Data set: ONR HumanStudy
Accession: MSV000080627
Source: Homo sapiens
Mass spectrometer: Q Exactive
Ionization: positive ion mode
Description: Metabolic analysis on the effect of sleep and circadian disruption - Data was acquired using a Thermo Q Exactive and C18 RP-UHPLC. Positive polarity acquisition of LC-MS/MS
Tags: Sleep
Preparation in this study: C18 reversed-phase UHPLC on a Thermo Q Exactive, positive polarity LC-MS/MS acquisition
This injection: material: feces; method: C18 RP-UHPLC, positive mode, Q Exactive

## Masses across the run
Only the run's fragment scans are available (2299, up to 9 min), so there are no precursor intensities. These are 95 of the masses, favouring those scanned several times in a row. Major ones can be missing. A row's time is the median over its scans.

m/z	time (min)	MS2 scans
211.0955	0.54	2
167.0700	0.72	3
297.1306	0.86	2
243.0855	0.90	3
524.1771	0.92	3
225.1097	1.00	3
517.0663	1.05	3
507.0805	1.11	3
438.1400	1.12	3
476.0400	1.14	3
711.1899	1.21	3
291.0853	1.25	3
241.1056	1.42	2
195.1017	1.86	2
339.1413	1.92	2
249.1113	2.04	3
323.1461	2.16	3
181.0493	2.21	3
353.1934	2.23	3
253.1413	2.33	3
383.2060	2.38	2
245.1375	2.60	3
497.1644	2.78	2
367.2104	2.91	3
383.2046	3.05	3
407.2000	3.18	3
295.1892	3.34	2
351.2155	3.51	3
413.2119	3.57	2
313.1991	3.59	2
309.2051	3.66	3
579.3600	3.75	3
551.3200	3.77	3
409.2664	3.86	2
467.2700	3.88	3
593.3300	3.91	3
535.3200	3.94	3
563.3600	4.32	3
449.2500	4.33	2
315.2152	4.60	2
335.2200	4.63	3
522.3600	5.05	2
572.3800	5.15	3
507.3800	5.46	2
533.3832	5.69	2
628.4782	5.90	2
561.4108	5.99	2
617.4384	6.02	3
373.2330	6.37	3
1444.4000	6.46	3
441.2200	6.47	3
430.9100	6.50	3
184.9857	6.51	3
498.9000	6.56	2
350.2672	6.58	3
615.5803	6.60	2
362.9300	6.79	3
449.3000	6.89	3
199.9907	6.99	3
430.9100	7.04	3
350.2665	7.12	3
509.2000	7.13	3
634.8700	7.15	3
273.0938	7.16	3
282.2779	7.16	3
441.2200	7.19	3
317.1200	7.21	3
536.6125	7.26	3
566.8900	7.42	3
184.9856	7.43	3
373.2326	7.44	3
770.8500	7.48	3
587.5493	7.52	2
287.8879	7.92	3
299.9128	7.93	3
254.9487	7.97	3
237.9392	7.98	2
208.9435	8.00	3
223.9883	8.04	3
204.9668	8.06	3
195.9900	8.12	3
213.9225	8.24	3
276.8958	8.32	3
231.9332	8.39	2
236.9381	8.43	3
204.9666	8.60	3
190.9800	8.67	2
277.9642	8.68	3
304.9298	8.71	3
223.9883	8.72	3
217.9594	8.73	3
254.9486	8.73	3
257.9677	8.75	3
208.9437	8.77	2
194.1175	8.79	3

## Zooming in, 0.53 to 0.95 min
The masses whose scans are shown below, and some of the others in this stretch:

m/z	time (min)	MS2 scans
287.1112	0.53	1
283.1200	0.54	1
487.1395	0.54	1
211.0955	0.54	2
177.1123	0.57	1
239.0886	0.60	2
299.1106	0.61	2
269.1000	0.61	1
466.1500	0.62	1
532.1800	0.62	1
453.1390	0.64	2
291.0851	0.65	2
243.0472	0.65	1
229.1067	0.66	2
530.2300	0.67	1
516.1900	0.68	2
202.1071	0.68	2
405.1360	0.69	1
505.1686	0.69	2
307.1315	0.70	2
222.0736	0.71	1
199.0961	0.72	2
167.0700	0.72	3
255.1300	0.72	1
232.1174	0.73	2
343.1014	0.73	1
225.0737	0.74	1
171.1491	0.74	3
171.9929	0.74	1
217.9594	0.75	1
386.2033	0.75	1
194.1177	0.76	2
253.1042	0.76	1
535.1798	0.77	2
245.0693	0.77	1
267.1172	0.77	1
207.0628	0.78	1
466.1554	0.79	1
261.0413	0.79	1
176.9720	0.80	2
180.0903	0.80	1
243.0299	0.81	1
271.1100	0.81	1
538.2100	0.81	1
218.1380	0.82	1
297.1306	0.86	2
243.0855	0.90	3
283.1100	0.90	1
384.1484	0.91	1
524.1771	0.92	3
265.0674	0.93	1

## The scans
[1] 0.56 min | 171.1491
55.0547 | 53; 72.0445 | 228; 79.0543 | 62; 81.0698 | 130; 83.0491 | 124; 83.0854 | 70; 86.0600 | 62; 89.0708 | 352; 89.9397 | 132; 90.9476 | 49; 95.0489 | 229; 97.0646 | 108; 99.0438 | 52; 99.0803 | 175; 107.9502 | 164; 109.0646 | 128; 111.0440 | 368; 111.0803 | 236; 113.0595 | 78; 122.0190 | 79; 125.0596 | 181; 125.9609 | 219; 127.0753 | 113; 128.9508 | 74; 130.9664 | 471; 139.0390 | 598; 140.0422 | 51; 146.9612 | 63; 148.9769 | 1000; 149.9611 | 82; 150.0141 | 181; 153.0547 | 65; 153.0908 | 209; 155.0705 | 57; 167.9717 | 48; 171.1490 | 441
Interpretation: Tentative composition C9H19N2O+. Some main peaks are unassigned, so the spectrum may be mixed.

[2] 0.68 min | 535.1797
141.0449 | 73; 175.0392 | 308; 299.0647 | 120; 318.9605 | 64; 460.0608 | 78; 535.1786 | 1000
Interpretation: The ion is C24H32NaO12+. This scan alone may not settle the call.

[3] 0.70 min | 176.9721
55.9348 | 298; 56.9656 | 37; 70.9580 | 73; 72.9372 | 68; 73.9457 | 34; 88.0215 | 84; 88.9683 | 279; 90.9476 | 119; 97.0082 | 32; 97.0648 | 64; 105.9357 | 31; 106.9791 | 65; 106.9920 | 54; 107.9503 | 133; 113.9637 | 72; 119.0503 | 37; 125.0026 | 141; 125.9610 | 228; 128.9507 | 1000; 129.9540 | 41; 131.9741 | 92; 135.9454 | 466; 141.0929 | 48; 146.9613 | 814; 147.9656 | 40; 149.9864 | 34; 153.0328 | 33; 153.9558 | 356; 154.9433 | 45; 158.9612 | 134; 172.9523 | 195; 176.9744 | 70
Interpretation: Likely inorganic or metal-containing ion. Estimated probability 0.80.

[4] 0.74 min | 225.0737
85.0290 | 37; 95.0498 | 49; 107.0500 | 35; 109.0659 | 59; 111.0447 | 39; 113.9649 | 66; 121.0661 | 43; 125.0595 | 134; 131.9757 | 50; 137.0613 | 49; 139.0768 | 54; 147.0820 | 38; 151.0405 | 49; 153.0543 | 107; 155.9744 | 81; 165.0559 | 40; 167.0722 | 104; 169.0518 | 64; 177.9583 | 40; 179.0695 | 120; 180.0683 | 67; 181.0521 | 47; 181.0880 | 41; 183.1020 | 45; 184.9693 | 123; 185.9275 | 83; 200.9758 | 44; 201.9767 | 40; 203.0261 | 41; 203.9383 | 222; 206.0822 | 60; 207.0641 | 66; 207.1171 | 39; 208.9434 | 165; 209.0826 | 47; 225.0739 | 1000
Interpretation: Mass differences fit H2O to 207.0641, CH2O2 to 179.0695. Tentative composition C9H14NaO5+. This ion alone may not settle the call.

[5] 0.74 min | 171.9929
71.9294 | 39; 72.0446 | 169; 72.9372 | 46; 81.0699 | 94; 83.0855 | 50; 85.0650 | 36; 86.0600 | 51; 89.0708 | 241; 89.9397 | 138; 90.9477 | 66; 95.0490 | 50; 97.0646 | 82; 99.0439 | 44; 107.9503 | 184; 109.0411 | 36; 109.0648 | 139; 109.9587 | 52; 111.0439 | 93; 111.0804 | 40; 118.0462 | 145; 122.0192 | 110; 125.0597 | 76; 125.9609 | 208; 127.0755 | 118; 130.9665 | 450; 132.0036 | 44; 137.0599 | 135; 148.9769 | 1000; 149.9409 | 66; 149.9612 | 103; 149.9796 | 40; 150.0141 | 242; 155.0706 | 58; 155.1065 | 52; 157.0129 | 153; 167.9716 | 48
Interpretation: Likely inorganic or metal-containing ion. This scan alone may not settle the call. Estimated probability 0.78.

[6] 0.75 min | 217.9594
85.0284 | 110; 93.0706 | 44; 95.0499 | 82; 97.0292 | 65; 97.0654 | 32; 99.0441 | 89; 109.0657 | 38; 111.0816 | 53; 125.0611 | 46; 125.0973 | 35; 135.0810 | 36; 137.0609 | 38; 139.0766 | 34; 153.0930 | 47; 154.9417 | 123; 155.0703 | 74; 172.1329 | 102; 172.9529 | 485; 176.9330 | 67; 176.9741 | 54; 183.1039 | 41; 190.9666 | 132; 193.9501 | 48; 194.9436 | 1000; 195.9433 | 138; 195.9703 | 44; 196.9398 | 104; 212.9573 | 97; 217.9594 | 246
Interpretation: Likely iron adduct ion: FeC8H6N2S+. Estimated probability 0.87.

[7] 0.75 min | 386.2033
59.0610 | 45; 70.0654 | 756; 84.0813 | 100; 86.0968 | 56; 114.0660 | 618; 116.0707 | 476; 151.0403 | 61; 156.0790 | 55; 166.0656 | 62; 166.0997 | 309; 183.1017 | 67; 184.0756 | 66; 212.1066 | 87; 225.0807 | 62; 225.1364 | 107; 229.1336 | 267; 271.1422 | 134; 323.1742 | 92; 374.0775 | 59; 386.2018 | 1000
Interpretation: Tentative composition C16H28N5O6+. This scan alone may not settle the call. Estimated probability 0.67.

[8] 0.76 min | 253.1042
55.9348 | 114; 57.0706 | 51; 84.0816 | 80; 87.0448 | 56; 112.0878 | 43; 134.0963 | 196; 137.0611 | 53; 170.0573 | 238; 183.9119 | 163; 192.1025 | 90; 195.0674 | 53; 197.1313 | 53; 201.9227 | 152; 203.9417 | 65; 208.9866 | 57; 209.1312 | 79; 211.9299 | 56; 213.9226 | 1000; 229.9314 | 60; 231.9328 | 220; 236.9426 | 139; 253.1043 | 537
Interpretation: Tentative composition C11H18NaO5+. The call may need more than this one scan. Some main peaks are unassigned, so the spectrum may be mixed.

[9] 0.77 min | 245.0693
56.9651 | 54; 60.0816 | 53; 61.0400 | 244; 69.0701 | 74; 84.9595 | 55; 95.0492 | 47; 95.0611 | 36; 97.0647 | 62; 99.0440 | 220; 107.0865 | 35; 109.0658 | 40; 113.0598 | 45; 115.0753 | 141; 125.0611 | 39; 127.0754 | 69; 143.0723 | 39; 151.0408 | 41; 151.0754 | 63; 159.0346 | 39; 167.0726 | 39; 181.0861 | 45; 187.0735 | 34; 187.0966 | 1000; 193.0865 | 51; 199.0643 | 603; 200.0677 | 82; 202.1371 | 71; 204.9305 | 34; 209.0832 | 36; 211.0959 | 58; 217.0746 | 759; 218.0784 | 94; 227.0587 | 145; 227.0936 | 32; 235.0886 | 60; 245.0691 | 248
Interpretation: Mass differences fit H2O to 227.0587, CO to 217.0746, CH2O2 to 199.0643. Small ions: 69.0701 C5H9+, 60.0816 C3H10N+. No formula scored well. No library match.

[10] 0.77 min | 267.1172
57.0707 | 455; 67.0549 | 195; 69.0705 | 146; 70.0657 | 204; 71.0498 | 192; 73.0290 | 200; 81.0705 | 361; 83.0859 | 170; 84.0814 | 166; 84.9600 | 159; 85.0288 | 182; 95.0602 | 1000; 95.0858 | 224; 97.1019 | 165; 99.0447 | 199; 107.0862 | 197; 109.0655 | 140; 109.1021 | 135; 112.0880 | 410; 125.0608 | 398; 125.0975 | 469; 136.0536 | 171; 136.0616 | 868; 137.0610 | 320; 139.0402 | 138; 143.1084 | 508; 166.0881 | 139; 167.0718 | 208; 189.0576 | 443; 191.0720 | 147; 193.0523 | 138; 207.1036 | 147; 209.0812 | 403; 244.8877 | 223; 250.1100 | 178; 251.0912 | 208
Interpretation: Small ions: 125.0608 C7H9O2+, 95.0858 C7H11+, 95.0602 C5H7N2+, 81.0705 C6H9+, 57.0707 C4H9+. No formula scored well. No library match.

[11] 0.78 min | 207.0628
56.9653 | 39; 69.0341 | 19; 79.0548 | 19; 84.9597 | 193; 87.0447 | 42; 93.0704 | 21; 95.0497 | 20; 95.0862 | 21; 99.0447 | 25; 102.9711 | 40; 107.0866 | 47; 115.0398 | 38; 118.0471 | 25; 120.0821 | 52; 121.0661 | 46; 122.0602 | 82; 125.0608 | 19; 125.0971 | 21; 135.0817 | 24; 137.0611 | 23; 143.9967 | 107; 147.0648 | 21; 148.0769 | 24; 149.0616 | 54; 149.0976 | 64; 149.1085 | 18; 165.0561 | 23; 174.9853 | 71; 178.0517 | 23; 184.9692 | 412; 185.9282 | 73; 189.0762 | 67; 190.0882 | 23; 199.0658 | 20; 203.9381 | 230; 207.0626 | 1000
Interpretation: Small ions: 107.0866 C8H11+, 99.0447 C5H7O2+, 95.0862 C7H11+, 93.0704 C7H9+, 87.0447 C4H7O2+. No formula scored well. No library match.

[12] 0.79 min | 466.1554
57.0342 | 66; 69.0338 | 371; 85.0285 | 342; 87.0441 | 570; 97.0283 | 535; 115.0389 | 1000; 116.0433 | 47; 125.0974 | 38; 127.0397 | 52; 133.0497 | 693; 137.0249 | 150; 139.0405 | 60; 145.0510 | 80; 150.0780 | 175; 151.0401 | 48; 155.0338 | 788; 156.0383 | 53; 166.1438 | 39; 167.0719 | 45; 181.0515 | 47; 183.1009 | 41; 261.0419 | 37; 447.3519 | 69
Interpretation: C18H28NO13+; most likely C18H24O13 as [M+NH4]+. No structure assigned. Estimated probability 0.98.
Candidates for C18H24O13 [M+NH4]+, with the chance of each: O=C(OC1OC(COC2OCC(O)(CO)C2O)C(O)C(O)C1O)c1ccc(O)c(O)c1: 0.13 | O=C(O)c1ccc(O)c(OC2OC(COC3OCC(O)(CO)C3O)C(O)C(O)C2O)c1 (in silico): 0.04 | O=C(O)c1ccc(OC2OC(COC3OCC(O)(CO)C3O)C(O)C(O)C2O)c(O)c1 (in silico): 0.04 | something else: 0.79

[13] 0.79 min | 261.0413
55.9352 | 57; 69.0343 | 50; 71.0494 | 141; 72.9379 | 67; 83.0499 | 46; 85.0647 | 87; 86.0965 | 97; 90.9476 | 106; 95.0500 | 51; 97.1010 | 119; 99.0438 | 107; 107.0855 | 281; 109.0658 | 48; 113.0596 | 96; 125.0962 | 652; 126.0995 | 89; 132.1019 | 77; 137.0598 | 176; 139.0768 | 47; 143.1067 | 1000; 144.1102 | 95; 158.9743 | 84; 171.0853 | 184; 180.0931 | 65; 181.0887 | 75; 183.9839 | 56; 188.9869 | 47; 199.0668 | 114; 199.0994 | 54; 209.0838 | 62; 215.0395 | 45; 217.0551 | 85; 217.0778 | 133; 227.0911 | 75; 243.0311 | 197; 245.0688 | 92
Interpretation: Mass differences fit H2O to 243.0311. Small ions: 107.0855 C8H11+, 95.0500 C6H7O+, 69.0343 C4H5O+. No formula scored well. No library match.

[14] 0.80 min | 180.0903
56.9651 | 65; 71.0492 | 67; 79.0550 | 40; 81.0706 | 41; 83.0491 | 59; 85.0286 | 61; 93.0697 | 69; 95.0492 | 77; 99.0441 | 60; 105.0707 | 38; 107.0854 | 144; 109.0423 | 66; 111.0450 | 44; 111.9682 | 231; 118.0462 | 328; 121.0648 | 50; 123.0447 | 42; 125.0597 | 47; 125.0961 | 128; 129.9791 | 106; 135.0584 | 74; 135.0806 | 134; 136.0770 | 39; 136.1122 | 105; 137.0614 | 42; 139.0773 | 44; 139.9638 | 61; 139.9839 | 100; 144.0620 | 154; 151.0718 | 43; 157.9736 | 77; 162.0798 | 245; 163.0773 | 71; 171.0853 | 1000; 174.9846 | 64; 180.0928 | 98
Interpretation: Mass differences fit H2O to 162.0798. Small ions: 107.0854 C8H11+. No formula scored well. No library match.

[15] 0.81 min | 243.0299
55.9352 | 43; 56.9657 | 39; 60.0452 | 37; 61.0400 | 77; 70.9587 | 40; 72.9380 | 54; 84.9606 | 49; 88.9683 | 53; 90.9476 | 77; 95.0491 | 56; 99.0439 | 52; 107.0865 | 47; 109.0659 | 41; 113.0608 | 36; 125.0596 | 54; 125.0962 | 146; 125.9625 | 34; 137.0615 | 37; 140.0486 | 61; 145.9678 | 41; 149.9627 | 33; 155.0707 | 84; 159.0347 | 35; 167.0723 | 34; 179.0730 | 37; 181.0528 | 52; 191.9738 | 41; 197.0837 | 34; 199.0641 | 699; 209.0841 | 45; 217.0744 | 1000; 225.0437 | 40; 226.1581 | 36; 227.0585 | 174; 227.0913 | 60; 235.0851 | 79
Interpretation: Likely iron adduct ion: FeC7H13N3O3+. Estimated probability 0.73.

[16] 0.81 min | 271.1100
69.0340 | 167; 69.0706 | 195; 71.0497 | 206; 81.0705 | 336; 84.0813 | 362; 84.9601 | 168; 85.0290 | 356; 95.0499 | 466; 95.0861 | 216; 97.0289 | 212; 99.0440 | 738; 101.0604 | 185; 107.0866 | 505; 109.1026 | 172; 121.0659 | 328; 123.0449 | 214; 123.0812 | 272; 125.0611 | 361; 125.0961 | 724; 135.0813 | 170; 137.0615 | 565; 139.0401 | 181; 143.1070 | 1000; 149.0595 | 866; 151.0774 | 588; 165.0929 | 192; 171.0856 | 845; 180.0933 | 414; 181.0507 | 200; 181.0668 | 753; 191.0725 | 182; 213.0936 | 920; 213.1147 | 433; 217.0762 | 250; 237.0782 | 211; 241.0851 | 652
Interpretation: Small ions: 107.0866 C8H11+, 95.0499 C6H7O+, 85.0290 C4H5O2+, 84.0813 C5H10N+, 81.0705 C6H9+. Commonly read as 84.0813 (lysine or pipecolate immonium), though other structures fit. Formula candidates: C12H19N2O3S+, score 0.11. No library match.

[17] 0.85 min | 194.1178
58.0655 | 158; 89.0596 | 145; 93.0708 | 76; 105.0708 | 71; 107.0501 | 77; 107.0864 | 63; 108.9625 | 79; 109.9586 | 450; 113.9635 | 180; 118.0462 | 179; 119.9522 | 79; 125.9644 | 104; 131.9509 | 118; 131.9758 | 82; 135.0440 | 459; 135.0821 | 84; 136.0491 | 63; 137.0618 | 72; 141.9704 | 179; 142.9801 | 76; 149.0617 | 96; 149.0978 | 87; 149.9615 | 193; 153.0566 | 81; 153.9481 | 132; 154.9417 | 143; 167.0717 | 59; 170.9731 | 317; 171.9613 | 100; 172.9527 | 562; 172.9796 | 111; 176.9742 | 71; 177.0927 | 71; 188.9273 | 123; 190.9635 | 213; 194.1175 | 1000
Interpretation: Mass differences fit C3H9N to 135.0440. Assigned ions: 135.0440 C8H7O2+, 58.0655 C3H8N+. Tentative composition C11H16NO2+. Some main peaks are unassigned, so the spectrum may be mixed.

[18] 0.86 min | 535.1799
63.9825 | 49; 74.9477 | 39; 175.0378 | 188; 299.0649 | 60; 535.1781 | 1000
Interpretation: C24H32NaO12+; most likely C24H32O12 as [M+Na]+. No structure assigned. This scan alone may not settle the call. Estimated probability 0.72.

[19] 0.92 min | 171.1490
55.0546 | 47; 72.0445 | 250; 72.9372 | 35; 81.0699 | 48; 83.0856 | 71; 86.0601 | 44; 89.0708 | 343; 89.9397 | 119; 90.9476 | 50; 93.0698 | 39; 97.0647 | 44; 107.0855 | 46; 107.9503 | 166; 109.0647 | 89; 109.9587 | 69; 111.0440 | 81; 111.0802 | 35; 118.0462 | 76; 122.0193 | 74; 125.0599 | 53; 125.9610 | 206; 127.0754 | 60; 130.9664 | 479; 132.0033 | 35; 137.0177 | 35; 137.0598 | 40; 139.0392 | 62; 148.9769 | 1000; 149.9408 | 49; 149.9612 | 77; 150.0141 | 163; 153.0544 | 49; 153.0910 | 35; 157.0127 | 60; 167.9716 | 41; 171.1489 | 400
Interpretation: The ion is C9H19N2O+. Some main peaks are unassigned, so the spectrum may be mixed.

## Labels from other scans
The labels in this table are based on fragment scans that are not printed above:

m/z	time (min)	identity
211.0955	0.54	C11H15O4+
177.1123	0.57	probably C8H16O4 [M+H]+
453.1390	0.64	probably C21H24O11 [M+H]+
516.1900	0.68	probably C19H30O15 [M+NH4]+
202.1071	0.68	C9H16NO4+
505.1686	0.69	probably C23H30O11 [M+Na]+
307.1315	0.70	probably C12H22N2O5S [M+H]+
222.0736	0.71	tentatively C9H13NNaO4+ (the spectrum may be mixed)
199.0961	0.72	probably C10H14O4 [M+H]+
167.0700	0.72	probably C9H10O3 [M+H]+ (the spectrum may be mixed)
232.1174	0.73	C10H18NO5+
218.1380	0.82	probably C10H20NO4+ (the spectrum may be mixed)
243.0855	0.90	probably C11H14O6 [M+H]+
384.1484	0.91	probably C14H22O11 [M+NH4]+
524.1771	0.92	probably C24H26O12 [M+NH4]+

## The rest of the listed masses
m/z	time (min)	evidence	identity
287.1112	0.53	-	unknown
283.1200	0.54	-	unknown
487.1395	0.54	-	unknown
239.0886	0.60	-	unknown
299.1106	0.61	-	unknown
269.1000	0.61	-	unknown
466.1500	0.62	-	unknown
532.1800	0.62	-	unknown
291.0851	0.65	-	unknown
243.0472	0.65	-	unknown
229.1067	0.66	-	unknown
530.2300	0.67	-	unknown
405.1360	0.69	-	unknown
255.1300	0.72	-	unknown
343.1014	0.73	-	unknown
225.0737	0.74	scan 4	tentatively C9H14NaO5+
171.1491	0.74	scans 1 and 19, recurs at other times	tentatively C9H19N2O+ (the spectrum may be mixed) (perhaps background, or a peak's tail)
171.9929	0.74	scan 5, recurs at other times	probably an inorganic or metal-containing ion (perhaps background, or a peak's tail)
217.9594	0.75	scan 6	probably an iron adduct ion
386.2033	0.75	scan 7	tentatively C16H28N5O6+
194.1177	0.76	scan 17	tentatively C11H16NO2+ (the spectrum may be mixed)
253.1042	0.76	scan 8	tentatively C11H18NaO5+ (the spectrum may be mixed)
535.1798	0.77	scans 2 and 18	probably C24H32O12 [M+Na]+
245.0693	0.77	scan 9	unknown
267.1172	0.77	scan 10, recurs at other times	unknown (perhaps background, or a peak's tail)
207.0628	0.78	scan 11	unknown
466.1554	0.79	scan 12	probably C18H24O13 [M+NH4]+
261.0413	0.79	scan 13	unknown
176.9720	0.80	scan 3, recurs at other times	probably an inorganic or metal-containing ion (perhaps background, or a peak's tail)
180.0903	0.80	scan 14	unknown
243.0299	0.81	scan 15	probably an iron adduct ion
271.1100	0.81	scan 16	unknown
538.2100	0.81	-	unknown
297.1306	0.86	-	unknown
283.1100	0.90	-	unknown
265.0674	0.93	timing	probably [M+Na]+ of the molecule that gives 243.0855 (C11H14O6)

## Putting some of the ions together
- At 0.90 min, 2 masses probably come from one molecule, C11H14O6: 243.0855 [M+H]+ and 265.0674 [M+Na]+.